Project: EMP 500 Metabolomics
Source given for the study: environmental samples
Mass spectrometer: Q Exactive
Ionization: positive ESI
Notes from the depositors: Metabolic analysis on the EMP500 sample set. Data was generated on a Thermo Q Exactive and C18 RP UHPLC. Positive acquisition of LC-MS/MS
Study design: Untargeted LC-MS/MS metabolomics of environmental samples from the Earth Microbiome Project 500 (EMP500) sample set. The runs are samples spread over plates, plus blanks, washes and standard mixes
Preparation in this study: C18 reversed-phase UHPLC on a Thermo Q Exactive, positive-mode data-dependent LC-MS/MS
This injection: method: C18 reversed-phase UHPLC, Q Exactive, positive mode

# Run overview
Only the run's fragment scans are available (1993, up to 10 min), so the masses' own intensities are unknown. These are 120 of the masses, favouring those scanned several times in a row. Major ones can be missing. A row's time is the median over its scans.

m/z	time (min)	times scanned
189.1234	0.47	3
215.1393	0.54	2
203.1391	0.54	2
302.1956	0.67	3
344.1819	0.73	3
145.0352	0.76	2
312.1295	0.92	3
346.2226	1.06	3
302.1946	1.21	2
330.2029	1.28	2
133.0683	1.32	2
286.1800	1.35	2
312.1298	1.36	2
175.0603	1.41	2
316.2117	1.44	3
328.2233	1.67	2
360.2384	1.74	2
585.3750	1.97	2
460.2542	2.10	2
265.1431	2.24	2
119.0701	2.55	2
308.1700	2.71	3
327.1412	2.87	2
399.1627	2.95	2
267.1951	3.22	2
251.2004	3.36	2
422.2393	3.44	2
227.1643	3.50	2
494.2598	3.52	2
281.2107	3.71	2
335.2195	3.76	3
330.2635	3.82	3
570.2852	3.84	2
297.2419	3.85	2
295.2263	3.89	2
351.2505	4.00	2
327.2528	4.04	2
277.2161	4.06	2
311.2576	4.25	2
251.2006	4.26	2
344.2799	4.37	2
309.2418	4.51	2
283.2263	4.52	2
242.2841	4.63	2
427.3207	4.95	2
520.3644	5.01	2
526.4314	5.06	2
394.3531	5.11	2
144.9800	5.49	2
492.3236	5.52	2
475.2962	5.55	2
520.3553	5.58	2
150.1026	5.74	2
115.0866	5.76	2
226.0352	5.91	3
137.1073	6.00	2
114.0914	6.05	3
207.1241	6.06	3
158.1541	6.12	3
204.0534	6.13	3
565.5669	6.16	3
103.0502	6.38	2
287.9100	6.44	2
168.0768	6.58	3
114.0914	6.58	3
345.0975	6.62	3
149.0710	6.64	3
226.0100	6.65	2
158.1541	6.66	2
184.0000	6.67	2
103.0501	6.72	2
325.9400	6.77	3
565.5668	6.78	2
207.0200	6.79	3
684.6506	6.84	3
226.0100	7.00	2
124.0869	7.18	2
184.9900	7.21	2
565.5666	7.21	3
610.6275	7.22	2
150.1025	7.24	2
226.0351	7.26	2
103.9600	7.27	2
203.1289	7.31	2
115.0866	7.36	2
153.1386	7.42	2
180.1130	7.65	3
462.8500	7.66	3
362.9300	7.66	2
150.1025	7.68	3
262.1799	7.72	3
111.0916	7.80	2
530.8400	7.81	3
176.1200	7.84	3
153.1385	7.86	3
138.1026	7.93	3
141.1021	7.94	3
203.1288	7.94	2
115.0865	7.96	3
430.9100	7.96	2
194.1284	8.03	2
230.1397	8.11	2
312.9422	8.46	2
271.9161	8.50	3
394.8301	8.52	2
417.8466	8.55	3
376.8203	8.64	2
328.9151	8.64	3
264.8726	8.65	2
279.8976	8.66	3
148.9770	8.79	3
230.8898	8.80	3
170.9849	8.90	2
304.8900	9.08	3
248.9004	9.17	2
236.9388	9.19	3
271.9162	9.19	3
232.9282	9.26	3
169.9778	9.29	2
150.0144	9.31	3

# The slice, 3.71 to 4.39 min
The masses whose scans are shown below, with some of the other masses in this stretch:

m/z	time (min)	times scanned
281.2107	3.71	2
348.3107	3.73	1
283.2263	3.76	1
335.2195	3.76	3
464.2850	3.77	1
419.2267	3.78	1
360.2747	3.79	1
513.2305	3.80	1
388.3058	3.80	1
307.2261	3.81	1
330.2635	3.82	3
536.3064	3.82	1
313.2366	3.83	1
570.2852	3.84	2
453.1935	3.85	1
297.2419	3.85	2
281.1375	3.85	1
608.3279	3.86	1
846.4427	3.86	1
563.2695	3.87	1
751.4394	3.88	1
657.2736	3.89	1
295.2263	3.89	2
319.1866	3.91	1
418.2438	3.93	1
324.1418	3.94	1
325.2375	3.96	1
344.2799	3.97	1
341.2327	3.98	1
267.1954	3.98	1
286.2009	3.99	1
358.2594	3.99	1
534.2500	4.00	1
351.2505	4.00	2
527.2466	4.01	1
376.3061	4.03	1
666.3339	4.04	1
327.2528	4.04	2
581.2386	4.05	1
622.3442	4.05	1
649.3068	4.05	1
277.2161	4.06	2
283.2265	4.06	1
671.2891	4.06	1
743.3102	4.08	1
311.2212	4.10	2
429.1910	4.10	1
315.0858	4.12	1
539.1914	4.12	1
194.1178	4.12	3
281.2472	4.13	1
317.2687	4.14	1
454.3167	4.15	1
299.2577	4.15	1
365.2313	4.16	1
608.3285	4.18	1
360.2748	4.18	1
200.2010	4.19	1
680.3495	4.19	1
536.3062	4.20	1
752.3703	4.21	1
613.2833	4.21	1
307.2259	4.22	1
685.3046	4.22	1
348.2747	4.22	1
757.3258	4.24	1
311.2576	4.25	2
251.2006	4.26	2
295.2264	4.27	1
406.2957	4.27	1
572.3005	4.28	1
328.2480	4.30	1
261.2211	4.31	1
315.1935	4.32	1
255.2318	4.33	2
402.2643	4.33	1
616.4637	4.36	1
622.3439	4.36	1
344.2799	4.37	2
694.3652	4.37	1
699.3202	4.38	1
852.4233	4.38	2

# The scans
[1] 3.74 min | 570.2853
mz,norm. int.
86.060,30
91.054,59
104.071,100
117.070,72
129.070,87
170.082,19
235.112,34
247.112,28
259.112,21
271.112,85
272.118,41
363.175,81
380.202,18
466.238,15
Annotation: Low-mass fragments fit 170.082 C8H12NO3+, 129.070 C10H9+, 117.070 C9H9+, 104.071 C4H10NO2+, 91.054 C7H7+, 86.060 C4H8NO+. Often a marker: 91.054 (benzyl or tropylium); isomers are possible. Tentative formulas, best first: C35H40NO6+, score 0.38. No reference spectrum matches.

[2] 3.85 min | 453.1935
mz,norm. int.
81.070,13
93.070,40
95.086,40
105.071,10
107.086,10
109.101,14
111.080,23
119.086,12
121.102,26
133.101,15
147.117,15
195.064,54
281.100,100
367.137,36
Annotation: Low-mass fragments fit 147.117 C11H15+, 133.101 C10H13+, 121.102 C9H13+, 119.086 C9H11+, 109.101 C8H13+, 107.086 C8H11+, 105.071 C8H9+, 95.086 C7H11+, 93.070 C7H9+, 81.070 C6H9+. No confident formula. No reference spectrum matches.

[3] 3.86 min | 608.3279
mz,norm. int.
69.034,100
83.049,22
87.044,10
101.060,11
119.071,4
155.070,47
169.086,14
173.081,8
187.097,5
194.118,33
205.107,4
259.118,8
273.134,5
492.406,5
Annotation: Tentative composition C28H50NO13+.
Assigned peaks:
69.034 = C4H5O+
83.049 = C5H7O+
87.044 = C4H7O2+
101.060 = C5H9O2+
119.071 = C5H11O3+
155.070 = C8H11O3+
169.086 = C9H13O3+
173.081 = C8H13O4+
187.097 = C9H15O4+
194.118 = C11H16NO2+
205.107 = C9H17O5+
259.118 = C12H19O6+
273.134 = C13H21O6+

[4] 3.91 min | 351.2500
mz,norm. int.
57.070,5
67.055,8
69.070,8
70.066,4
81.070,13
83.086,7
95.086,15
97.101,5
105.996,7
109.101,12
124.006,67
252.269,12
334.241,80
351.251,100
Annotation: Composition C19H36NaO4+; not identified further. Another ion of the same compound would help confirm this. Some main peaks are unassigned, so the spectrum may be mixed.

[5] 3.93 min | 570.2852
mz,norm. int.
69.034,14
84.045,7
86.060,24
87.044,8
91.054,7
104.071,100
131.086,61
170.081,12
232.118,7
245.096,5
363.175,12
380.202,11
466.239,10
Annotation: Tentative composition C28H45NO9P+. A better scan would help confirm this.
Assigned peaks:
69.034 = C4H5O+
84.045 = C4H6NO+
86.060 = C4H8NO+
87.044 = C4H7O2+
91.054 = C7H7+
104.071 = C4H10NO2+
131.086 = C10H11+
170.081 = C8H12NO3+
232.118 = C10H18NO5+
245.096 = C18H13O+

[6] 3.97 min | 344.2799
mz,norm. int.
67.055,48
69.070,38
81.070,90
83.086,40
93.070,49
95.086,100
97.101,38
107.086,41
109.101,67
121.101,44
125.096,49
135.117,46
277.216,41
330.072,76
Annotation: Ion C19H38NO4+, likely [M+NH4]+ of C19H34O4; structure open.
Assigned peaks:
67.055 = C5H7+
69.070 = C5H9+
81.070 = C6H9+
83.086 = C6H11+
93.070 = C7H9+
95.086 = C7H11+
97.101 = C7H13+
107.086 = C8H11+
109.101 = C8H13+
121.101 = C9H13+
125.096 = C8H13O+
135.117 = C10H15+
277.216 = C18H29O2+

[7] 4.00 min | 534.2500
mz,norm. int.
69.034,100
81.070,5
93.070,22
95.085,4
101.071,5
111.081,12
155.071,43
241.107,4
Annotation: Ion C24H40NO12+, likely [M+NH4]+ of C24H36O12; structure open.
Assigned peaks:
69.034 = C4H5O+
81.070 = C6H9+
93.070 = C7H9+
95.085 = C7H11+
111.081 = C7H11O+
155.071 = C8H11O3+
241.107 = C12H17O5+
Structure candidates for C24H36O12 [M+NH4]+, most likely first:
CC1CC(=O)OC(C)CC(=O)OC(C)CC(=O)OC(C)CC(=O)OC(C)CC(=O)OC(C)CC(=O)O1 (41%)
none of these (59%)

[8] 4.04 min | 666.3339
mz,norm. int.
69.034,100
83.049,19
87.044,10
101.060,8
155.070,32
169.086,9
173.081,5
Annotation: Ion C30H52NO15+, likely [M+NH4]+ of C30H48O15; structure open. Class: Carboxylic acids and derivatives.
Assigned peaks:
69.034 = C4H5O+
83.049 = C5H7O+
87.044 = C4H7O2+
101.060 = C5H9O2+
155.070 = C8H11O3+
169.086 = C9H13O3+
173.081 = C8H13O4+

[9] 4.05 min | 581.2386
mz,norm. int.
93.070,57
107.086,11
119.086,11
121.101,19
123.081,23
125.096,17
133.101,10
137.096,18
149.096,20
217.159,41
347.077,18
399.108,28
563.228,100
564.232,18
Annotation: Precursor loses H2O to 563.228. Tentative formulas, best first: C32H37O10+, score 0.81; C33H33N4O6+, score 0.11. Assuming C32H37O10+: peaks explained: 563.228 C32H35O9+, 399.108 C21H19O8+, 347.077 C17H15O8+, 217.159 C15H21O+, 149.096 C10H13O+, 137.096 C9H13O+, 133.101 C10H13+, 125.096 C8H13O+, 123.081 C8H11O+, 121.101 C9H13+, 119.086 C9H11+, 107.086 C8H11+, 93.070 C7H9+. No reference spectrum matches.

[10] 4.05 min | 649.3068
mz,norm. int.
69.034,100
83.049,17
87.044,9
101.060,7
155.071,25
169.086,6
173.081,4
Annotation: Comes out with scan 8, and the two masses fit one molecule, C30H48O15, as [M+NH4]+ there and [M+H]+ here. So this ion is probably C30H49O15+.
Assigned peaks:
69.034 = C4H5O+
83.049 = C5H7O+
87.044 = C4H7O2+
101.060 = C5H9O2+
155.071 = C8H11O3+
169.086 = C9H13O3+
173.081 = C8H13O4+

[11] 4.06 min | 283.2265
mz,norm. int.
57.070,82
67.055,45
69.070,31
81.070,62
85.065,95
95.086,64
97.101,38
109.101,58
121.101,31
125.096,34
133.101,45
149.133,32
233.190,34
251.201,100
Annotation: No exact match. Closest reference: FA 18:1;O2 ([M+H-H2O]+ 297.2424), shifted by -14.0157 (-CH2). That gives C17H31O3+. The formula is firmer than the structure.
Assigned peaks:
57.070 = C4H9+
67.055 = C5H7+
69.070 = C5H9+
81.070 = C6H9+
85.065 = C5H9O+
95.086 = C7H11+
97.101 = C7H13+
109.101 = C8H13+
121.101 = C9H13+
125.096 = C8H13O+
133.101 = C10H13+
149.133 = C11H17+

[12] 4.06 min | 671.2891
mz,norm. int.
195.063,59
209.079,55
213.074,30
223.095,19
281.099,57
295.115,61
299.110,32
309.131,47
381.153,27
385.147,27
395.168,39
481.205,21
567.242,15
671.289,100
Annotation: Appears at about the same time as scan 8, and the two masses fit one molecule, C30H48O15, as [M+NH4]+ there and [M+Na]+ here. The ion is then C30H48NaO15+.
Assigned peaks:
195.063 = C8H12NaO4+
209.079 = C9H14NaO4+
213.074 = C8H14NaO5+
223.095 = C10H16NaO4+
281.099 = C12H18NaO6+
295.115 = C13H20NaO6+
299.110 = C12H20NaO7+
309.131 = C14H22NaO6+
385.147 = C16H26NaO9+
671.289 = precursor

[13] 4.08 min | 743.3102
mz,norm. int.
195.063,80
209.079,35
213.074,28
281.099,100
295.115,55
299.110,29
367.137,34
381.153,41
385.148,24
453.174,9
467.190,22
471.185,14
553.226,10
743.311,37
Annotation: Ion C33H52NaO17+, likely [M+Na]+ of C33H52O17; structure open. Class: Carboxylic acids and derivatives.
Assigned peaks:
195.063 = C8H12NaO4+
209.079 = C9H14NaO4+
213.074 = C8H14NaO5+
281.099 = C12H18NaO6+
295.115 = C13H20NaO6+
299.110 = C12H20NaO7+
743.311 = precursor
Structure candidates for C33H52O17 [M+Na]+, most likely first:
COC(=O)CC(C)OC(=O)CC(C)OC(=O)CC(C)OC(=O)CC(C)OC(=O)CC(C)OC(=O)CC(C)OC(=O)CC(C)OC(=O)CC(C)O (in silico) (16%)
none of these (84%)

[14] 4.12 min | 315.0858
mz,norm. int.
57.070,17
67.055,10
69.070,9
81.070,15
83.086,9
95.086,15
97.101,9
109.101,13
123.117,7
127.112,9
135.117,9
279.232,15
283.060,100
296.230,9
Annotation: Ion C17H15O6+, likely [M+H]+ of C17H14O6; structure open.
Assigned peaks:
67.055 = C5H7+
69.070 = C5H9+
81.070 = C6H9+
283.060 = C16H11O5+

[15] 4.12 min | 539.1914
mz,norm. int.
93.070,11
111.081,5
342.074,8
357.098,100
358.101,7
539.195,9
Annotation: Tentative formulas, best first: C29H31O10+, score 0.84. Top candidate: [M+H]+ of C29H30O10. Assuming C29H31O10+: fragments: 357.098 C19H17O7+, 111.081 C7H11O+, 93.070 C7H9+. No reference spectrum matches.

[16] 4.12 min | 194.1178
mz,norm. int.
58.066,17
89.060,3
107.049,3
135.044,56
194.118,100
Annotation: Ion C11H16NO2+, likely [M]+ of C11H16NO2; structure open.
Assigned peaks:
58.066 = C3H8N+
107.049 = C7H7O+
135.044 = C8H7O2+
194.118 = precursor
Structure candidates for C11H16NO2 [M]+, most likely first:
(4-carboxyphenyl)methyl-trimethylazanium, C[N+](C)(C)Cc1ccc(C(=O)O)cc1 (57%)
(3-carboxyphenyl)methyl-trimethylazanium, C[N+](C)(C)Cc1cccc(C(=O)O)c1 (6%)
none of these (37%)

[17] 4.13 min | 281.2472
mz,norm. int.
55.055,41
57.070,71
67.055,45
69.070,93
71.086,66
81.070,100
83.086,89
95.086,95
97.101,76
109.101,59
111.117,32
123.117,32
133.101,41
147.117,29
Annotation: Composition C18H33O2+; not identified further. Class: Fatty Acyls.
Assigned peaks:
55.055 = C4H7+
57.070 = C4H9+
67.055 = C5H7+
69.070 = C5H9+
71.086 = C5H11+
81.070 = C6H9+
83.086 = C6H11+
95.086 = C7H11+
97.101 = C7H13+
109.101 = C8H13+
111.117 = C8H15+
123.117 = C9H15+
133.101 = C10H13+
147.117 = C11H15+

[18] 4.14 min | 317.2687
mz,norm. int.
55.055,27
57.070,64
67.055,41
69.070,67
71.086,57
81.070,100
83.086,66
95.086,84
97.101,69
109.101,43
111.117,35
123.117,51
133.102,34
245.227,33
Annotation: [M+H]+ of C18H36O4; probably 9,10-Dihydroxystearic acid, CCCCCCCCC(O)C(O)CCCCCCCC(=O)O or a near isomer. Class: Fatty Acyls.
Assigned peaks:
55.055 = C4H7+
57.070 = C4H9+
67.055 = C5H7+
69.070 = C5H9+
71.086 = C5H11+
81.070 = C6H9+
83.086 = C6H11+
95.086 = C7H11+
97.101 = C7H13+
109.101 = C8H13+
111.117 = C8H15+
123.117 = C9H15+
133.102 = C10H13+
245.227 = C18H29+

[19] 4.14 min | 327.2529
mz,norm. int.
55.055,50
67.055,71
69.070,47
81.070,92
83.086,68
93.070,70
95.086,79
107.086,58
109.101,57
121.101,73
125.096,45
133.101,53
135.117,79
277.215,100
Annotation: Elutes with scan 6, and the two masses fit one molecule, C19H34O4, as [M+NH4]+ there and [M+H]+ here. That would make the ion C19H35O4+.
Assigned peaks:
55.055 = C4H7+
67.055 = C5H7+
69.070 = C5H9+
81.070 = C6H9+
83.086 = C6H11+
93.070 = C7H9+
95.086 = C7H11+
107.086 = C8H11+
109.101 = C8H13+
121.101 = C9H13+
125.096 = C8H13O+
133.101 = C10H13+
135.117 = C10H15+
277.215 = C18H29O2+

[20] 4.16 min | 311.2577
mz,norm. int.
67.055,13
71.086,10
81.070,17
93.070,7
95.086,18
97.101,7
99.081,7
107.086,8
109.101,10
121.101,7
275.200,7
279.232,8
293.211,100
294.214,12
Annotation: Composition C19H35O3+; not identified further. Some main peaks are unassigned, so the spectrum may be mixed.

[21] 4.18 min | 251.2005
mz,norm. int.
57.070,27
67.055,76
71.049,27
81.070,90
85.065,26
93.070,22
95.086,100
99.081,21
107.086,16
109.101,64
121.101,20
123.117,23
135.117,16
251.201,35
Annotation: Composition C16H27O2+; not identified further. Class: Fatty Acyls. Possibly formed in the source.
Assigned peaks:
57.070 = C4H9+
67.055 = C5H7+
71.049 = C4H7O+
81.070 = C6H9+
85.065 = C5H9O+
93.070 = C7H9+
95.086 = C7H11+
99.081 = C6H11O+
107.086 = C8H11+
109.101 = C8H13+
121.101 = C9H13+
123.117 = C9H15+
135.117 = C10H15+
251.201 = precursor

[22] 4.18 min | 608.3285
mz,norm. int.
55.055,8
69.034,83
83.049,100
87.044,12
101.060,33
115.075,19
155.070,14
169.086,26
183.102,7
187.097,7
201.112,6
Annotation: Ion C28H50NO13+, likely [M+NH4]+ of C28H46O13; structure open. Class: Carboxylic acids and derivatives.
Assigned peaks:
55.055 = C4H7+
69.034 = C4H5O+
83.049 = C5H7O+
87.044 = C4H7O2+
101.060 = C5H9O2+
115.075 = C6H11O2+
155.070 = C8H11O3+
169.086 = C9H13O3+
183.102 = C10H15O3+
187.097 = C9H15O4+
201.112 = C10H17O4+

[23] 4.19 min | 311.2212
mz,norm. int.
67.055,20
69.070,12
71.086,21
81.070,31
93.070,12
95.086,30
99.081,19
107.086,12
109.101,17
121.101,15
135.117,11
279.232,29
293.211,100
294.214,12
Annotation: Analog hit: FA 18:1;O2 | [M+H-H2O]+ | delta +13.9793 | +O -H2. That gives C18H31O4+. Most simply CH2 oxidized to a carbonyl, position undetermined. The link is tentative.
Assigned peaks:
67.055 = C5H7+
69.070 = C5H9+
71.086 = C5H11+
81.070 = C6H9+
93.070 = C7H9+
95.086 = C7H11+
99.081 = C6H11O+
107.086 = C8H11+
109.101 = C8H13+
121.101 = C9H13+
135.117 = C10H15+
293.211 = C18H29O3+

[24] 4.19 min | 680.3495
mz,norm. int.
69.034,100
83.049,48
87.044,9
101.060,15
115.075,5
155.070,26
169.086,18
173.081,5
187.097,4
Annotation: Ion C31H54NO15+, likely [M+NH4]+ of C31H50O15; structure open. Class: Carboxylic acids and derivatives.
Assigned peaks:
69.034 = C4H5O+
83.049 = C5H7O+
87.044 = C4H7O2+
101.060 = C5H9O2+
115.075 = C6H11O2+
155.070 = C8H11O3+
169.086 = C9H13O3+
173.081 = C8H13O4+
187.097 = C9H15O4+

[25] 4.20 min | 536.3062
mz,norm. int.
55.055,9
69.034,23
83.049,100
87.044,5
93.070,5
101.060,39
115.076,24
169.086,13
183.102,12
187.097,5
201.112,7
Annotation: Ion C25H46NO11+, likely [M+NH4]+ of C25H42O11; structure open. Class: Carboxylic acids and derivatives.
Assigned peaks:
55.055 = C4H7+
69.034 = C4H5O+
83.049 = C5H7O+
87.044 = C4H7O2+
93.070 = C7H9+
101.060 = C5H9O2+
115.076 = C6H11O2+
169.086 = C9H13O3+
183.102 = C10H15O3+
187.097 = C9H15O4+
201.112 = C10H17O4+

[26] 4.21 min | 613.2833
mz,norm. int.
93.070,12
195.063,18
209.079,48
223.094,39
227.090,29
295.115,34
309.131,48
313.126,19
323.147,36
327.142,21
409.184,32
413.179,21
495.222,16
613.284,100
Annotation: Comes out with scan 22, and together they fit one molecule, C28H46O13, as [M+NH4]+ there and [M+Na]+ here. The ion is then C28H46NaO13+.
Assigned peaks:
93.070 = C7H9+
195.063 = C8H12NaO4+
209.079 = C9H14NaO4+
223.094 = C10H16NaO4+
227.090 = C9H16NaO5+
295.115 = C13H20NaO6+
309.131 = C14H22NaO6+
313.126 = C13H22NaO7+
323.147 = C15H24NaO6+
327.142 = C14H24NaO7+
613.284 = precursor

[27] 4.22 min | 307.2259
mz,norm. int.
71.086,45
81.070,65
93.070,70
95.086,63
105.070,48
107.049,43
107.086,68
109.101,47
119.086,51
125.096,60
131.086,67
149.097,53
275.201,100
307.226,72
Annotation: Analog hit: FA 18:3;O2 | [M+H-H2O]+ | delta +14.0157 | +CH2. That gives C19H31O3+. Likely change: one more CH2 (methylated form or homolog). The formula is firmer than the structure.
Assigned peaks:
81.070 = C6H9+
93.070 = C7H9+
95.086 = C7H11+
105.070 = C8H9+
107.049 = C7H7O+
107.086 = C8H11+
109.101 = C8H13+
119.086 = C9H11+
125.096 = C8H13O+
131.086 = C10H11+
149.097 = C10H13O+
275.201 = C18H27O2+
307.226 = precursor

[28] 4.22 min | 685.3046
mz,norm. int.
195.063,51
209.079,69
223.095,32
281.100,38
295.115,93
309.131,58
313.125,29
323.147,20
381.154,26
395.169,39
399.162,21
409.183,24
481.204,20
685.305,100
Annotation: Comes out with scan 24, and the two masses fit one molecule, C31H50O15, as [M+NH4]+ there and [M+Na]+ here. So this ion is probably C31H50NaO15+.
Assigned peaks:
195.063 = C8H12NaO4+
209.079 = C9H14NaO4+
223.095 = C10H16NaO4+
281.100 = C12H18NaO6+
295.115 = C13H20NaO6+
309.131 = C14H22NaO6+
313.125 = C13H22NaO7+
323.147 = C15H24NaO6+
399.162 = C17H28NaO9+
409.183 = C19H30NaO8+
685.305 = precursor

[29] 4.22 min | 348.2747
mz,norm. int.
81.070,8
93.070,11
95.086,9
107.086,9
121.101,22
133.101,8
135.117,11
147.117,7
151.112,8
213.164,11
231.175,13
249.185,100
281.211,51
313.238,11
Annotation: Ion C18H38NO5+, likely [M+NH4]+ of C18H34O5; structure open. Class: Fatty Acyls.
Assigned peaks:
81.070 = C6H9+
93.070 = C7H9+
95.086 = C7H11+
107.086 = C8H11+
121.101 = C9H13+
133.101 = C10H13+
135.117 = C10H15+
147.117 = C11H15+
151.112 = C10H15O+
231.175 = C16H23O+
249.185 = C16H25O2+
281.211 = C17H29O3+
313.238 = C18H33O4+
Structure candidates for C18H34O5 [M+NH4]+, most likely first:
COC(=O)CCCCCCCC(O)CCCCCCC(=O)OC (in silico) (11%)
COC(=O)CCCCCCCCC(O)CCCCCC(=O)OC (in silico) (3%)
none of these (86%)

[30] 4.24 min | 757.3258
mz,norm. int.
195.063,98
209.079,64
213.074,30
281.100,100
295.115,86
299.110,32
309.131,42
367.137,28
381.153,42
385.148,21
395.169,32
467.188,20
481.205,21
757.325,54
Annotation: Ion C34H54NaO17+, likely [M+Na]+ of C34H54O17; structure open. Class: Carboxylic acids and derivatives.
Assigned peaks:
195.063 = C8H12NaO4+
209.079 = C9H14NaO4+
213.074 = C8H14NaO5+
281.100 = C12H18NaO6+
295.115 = C13H20NaO6+
299.110 = C12H20NaO7+
309.131 = C14H22NaO6+
467.188 = C21H32NaO10+
757.325 = precursor

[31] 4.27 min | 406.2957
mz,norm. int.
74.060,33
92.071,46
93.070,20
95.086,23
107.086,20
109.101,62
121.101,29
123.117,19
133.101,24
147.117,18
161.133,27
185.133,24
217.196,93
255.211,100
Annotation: Ion C24H40NO4+, likely [M+H]+ of C24H39NO4; structure open.
Assigned peaks:
74.060 = C3H8NO+
92.071 = C3H10NO2+
93.070 = C7H9+
95.086 = C7H11+
107.086 = C8H11+
109.101 = C8H13+
121.101 = C9H13+
123.117 = C9H15+
133.101 = C10H13+
147.117 = C11H15+
161.133 = C12H17+
185.133 = C14H17+
217.196 = C16H25+
255.211 = C19H27+

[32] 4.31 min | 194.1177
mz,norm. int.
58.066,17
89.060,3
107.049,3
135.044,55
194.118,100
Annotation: Ion C11H16NO2+, likely [M]+ of C11H16NO2; structure open.
Assigned peaks:
58.066 = C3H8N+
107.049 = C7H7O+
135.044 = C8H7O2+
194.118 = precursor
Structure candidates for C11H16NO2 [M]+, most likely first:
(4-carboxyphenyl)methyl-trimethylazanium, C[N+](C)(C)Cc1ccc(C(=O)O)cc1 (57%)
(3-carboxyphenyl)methyl-trimethylazanium, C[N+](C)(C)Cc1cccc(C(=O)O)c1 (6%)
none of these (37%)

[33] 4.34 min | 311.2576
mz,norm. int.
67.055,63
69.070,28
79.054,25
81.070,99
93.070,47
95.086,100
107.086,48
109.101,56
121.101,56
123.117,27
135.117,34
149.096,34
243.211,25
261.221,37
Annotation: Composition C19H35O3+; not identified further. Class: Fatty Acyls.
Assigned peaks:
67.055 = C5H7+
69.070 = C5H9+
79.054 = C6H7+
81.070 = C6H9+
93.070 = C7H9+
95.086 = C7H11+
107.086 = C8H11+
109.101 = C8H13+
121.101 = C9H13+
123.117 = C9H15+
135.117 = C10H15+
149.096 = C10H13O+
243.211 = C18H27+
261.221 = C18H29O+

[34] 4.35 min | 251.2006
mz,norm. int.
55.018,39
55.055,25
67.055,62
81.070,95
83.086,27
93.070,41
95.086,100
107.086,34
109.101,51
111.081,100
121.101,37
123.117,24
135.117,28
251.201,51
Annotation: Composition C16H27O2+; not identified further.
Assigned peaks:
55.018 = C3H3O+
55.055 = C4H7+
67.055 = C5H7+
81.070 = C6H9+
83.086 = C6H11+
93.070 = C7H9+
95.086 = C7H11+
107.086 = C8H11+
109.101 = C8H13+
111.081 = C7H11O+
121.101 = C9H13+
123.117 = C9H15+
135.117 = C10H15+
251.201 = precursor

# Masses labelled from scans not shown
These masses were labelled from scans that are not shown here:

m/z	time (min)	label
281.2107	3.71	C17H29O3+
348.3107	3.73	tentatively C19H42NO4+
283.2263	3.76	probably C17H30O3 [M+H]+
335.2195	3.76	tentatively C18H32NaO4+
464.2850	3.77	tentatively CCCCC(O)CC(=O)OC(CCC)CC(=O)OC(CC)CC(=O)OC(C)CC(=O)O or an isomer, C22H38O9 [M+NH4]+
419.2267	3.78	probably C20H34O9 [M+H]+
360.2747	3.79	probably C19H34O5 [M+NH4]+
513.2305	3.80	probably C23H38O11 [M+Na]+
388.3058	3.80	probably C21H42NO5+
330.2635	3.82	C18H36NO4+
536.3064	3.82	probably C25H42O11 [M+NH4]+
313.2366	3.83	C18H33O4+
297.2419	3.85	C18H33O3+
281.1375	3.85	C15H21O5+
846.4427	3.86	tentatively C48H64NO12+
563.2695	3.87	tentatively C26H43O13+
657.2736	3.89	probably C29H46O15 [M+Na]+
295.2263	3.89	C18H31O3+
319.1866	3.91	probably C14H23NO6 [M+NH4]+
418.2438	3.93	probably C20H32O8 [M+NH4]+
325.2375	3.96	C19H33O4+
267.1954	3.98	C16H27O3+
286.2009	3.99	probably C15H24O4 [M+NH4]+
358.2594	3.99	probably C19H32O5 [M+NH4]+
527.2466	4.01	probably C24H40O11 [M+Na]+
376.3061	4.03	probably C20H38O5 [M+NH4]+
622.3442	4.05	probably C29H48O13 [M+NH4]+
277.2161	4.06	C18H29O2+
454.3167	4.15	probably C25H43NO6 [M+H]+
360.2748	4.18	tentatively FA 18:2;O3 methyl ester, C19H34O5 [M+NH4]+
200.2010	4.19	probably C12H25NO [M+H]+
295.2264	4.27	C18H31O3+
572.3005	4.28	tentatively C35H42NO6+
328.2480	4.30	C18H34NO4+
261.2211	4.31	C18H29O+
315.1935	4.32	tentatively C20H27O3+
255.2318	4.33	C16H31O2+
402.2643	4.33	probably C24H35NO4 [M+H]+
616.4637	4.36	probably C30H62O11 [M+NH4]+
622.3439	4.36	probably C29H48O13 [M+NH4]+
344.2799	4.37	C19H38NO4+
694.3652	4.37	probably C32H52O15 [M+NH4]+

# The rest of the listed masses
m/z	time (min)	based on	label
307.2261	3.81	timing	probably [M+H-2H2O]+ of the molecule that gives 360.2747 (C19H34O5)
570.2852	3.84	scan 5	tentatively C28H45NO9P+
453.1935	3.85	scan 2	no label
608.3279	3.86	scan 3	tentatively C28H50NO13+
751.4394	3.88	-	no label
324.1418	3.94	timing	probably [M+Na]+ of the molecule that gives 319.1866 (C14H23NO6)
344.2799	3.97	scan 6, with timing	probably [M+NH4]+ of the molecule that gives 327.2528 (C19H34O4)
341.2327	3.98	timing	probably [M+H]+ of the molecule that gives 358.2594 (C19H32O5)
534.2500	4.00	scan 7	probably C24H36O12 [M+NH4]+
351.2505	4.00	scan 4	probably C19H36NaO4+ (the spectrum may be mixed)
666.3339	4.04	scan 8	probably C30H48O15 [M+NH4]+
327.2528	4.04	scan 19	probably C19H34O4 [M+H]+
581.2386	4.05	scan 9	no label
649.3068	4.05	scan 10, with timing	probably [M+H]+ of the molecule that gives 666.3339 (C30H48O15)
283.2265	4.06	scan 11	C17H31O3+
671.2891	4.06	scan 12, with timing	probably [M+Na]+ of the molecule that gives 666.3339 (C30H48O15)
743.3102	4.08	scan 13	probably C33H52O17 [M+Na]+
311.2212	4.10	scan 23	C18H31O4+
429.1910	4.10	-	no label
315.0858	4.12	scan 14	probably C17H14O6 [M+H]+
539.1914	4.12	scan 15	no label
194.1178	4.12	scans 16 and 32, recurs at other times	probably C11H16NO2 [M]+ (perhaps background, or a peak's tail)
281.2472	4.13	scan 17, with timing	probably [M+H-2H2O]+ of the molecule that gives 317.2687 (likely 9,10-Dihydroxystearic acid or an isomer)
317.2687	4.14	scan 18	likely 9,10-Dihydroxystearic acid or an isomer, C18H36O4 [M+H]+
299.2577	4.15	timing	probably [M+H-H2O]+ of the molecule that gives 317.2687 (likely 9,10-Dihydroxystearic acid or an isomer)
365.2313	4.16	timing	probably [M+Na]+ of the molecule that gives 360.2748 (tentatively FA 18:2;O3 methyl ester)
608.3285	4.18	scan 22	probably C28H46O13 [M+NH4]+
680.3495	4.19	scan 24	probably C31H50O15 [M+NH4]+
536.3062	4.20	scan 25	probably C25H42O11 [M+NH4]+
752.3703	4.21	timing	probably [M+NH4]+ of the molecule that gives 757.3258 (C34H54O17)
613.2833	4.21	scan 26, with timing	probably [M+Na]+ of the molecule that gives 608.3285 (C28H46O13)
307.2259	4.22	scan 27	C19H31O3+
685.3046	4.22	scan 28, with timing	probably [M+Na]+ of the molecule that gives 680.3495 (C31H50O15)
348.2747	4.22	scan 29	probably C18H34O5 [M+NH4]+
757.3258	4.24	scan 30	probably C34H54O17 [M+Na]+
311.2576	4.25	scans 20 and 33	probably C19H35O3+ (the spectrum may be mixed)
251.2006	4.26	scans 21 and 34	C16H27O2+
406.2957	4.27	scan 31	probably C24H39NO4 [M+H]+
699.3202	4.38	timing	probably [M+Na]+ of the molecule that gives 694.3652 (C32H52O15)
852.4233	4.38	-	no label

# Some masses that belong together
- At 3.79 min, 2 masses probably come from one molecule, C19H34O5: 360.2747 [M+NH4]+ and 307.2261 [M+H-2H2O]+.
- At 3.91 min, 2 masses probably come from one molecule, C14H23NO6: 319.1866 [M+NH4]+ and 324.1418 [M+Na]+.
- At 3.99 min, 2 masses probably come from one molecule, C19H32O5: 358.2594 [M+NH4]+ and 341.2327 [M+H]+.
- At 4.04 min, 3 masses probably come from one molecule, C30H48O15: 666.3339 [M+NH4]+, 649.3068 [M+H]+ and 671.2891 [M+Na]+.
- At 4.04 min, 2 masses probably come from one molecule, C19H34O4: 327.2528 [M+H]+ and 344.2799 [M+NH4]+.
- At 4.14 min, 3 masses probably come from one molecule, likely 9,10-Dihydroxystearic acid or an isomer (C18H36O4): 317.2687 [M+H]+, 299.2577 [M+H-H2O]+ and 281.2472 [M+H-2H2O]+.
- At 4.18 min, 2 masses probably come from one molecule, C28H46O13: 608.3285 [M+NH4]+ and 613.2833 [M+Na]+.
- At 4.18 min, 2 masses probably come from one molecule, tentatively FA 18:2;O3 methyl ester (C19H34O5): 360.2748 [M+NH4]+ and 365.2313 [M+Na]+.
- At 4.19 min, 2 masses probably come from one molecule, C31H50O15: 680.3495 [M+NH4]+ and 685.3046 [M+Na]+.
- At 4.24 min, 2 masses probably come from one molecule, C34H54O17: 757.3258 [M+Na]+ and 752.3703 [M+NH4]+.
- At 4.37 min, 2 masses probably come from one molecule, C32H52O15: 694.3652 [M+NH4]+ and 699.3202 [M+Na]+.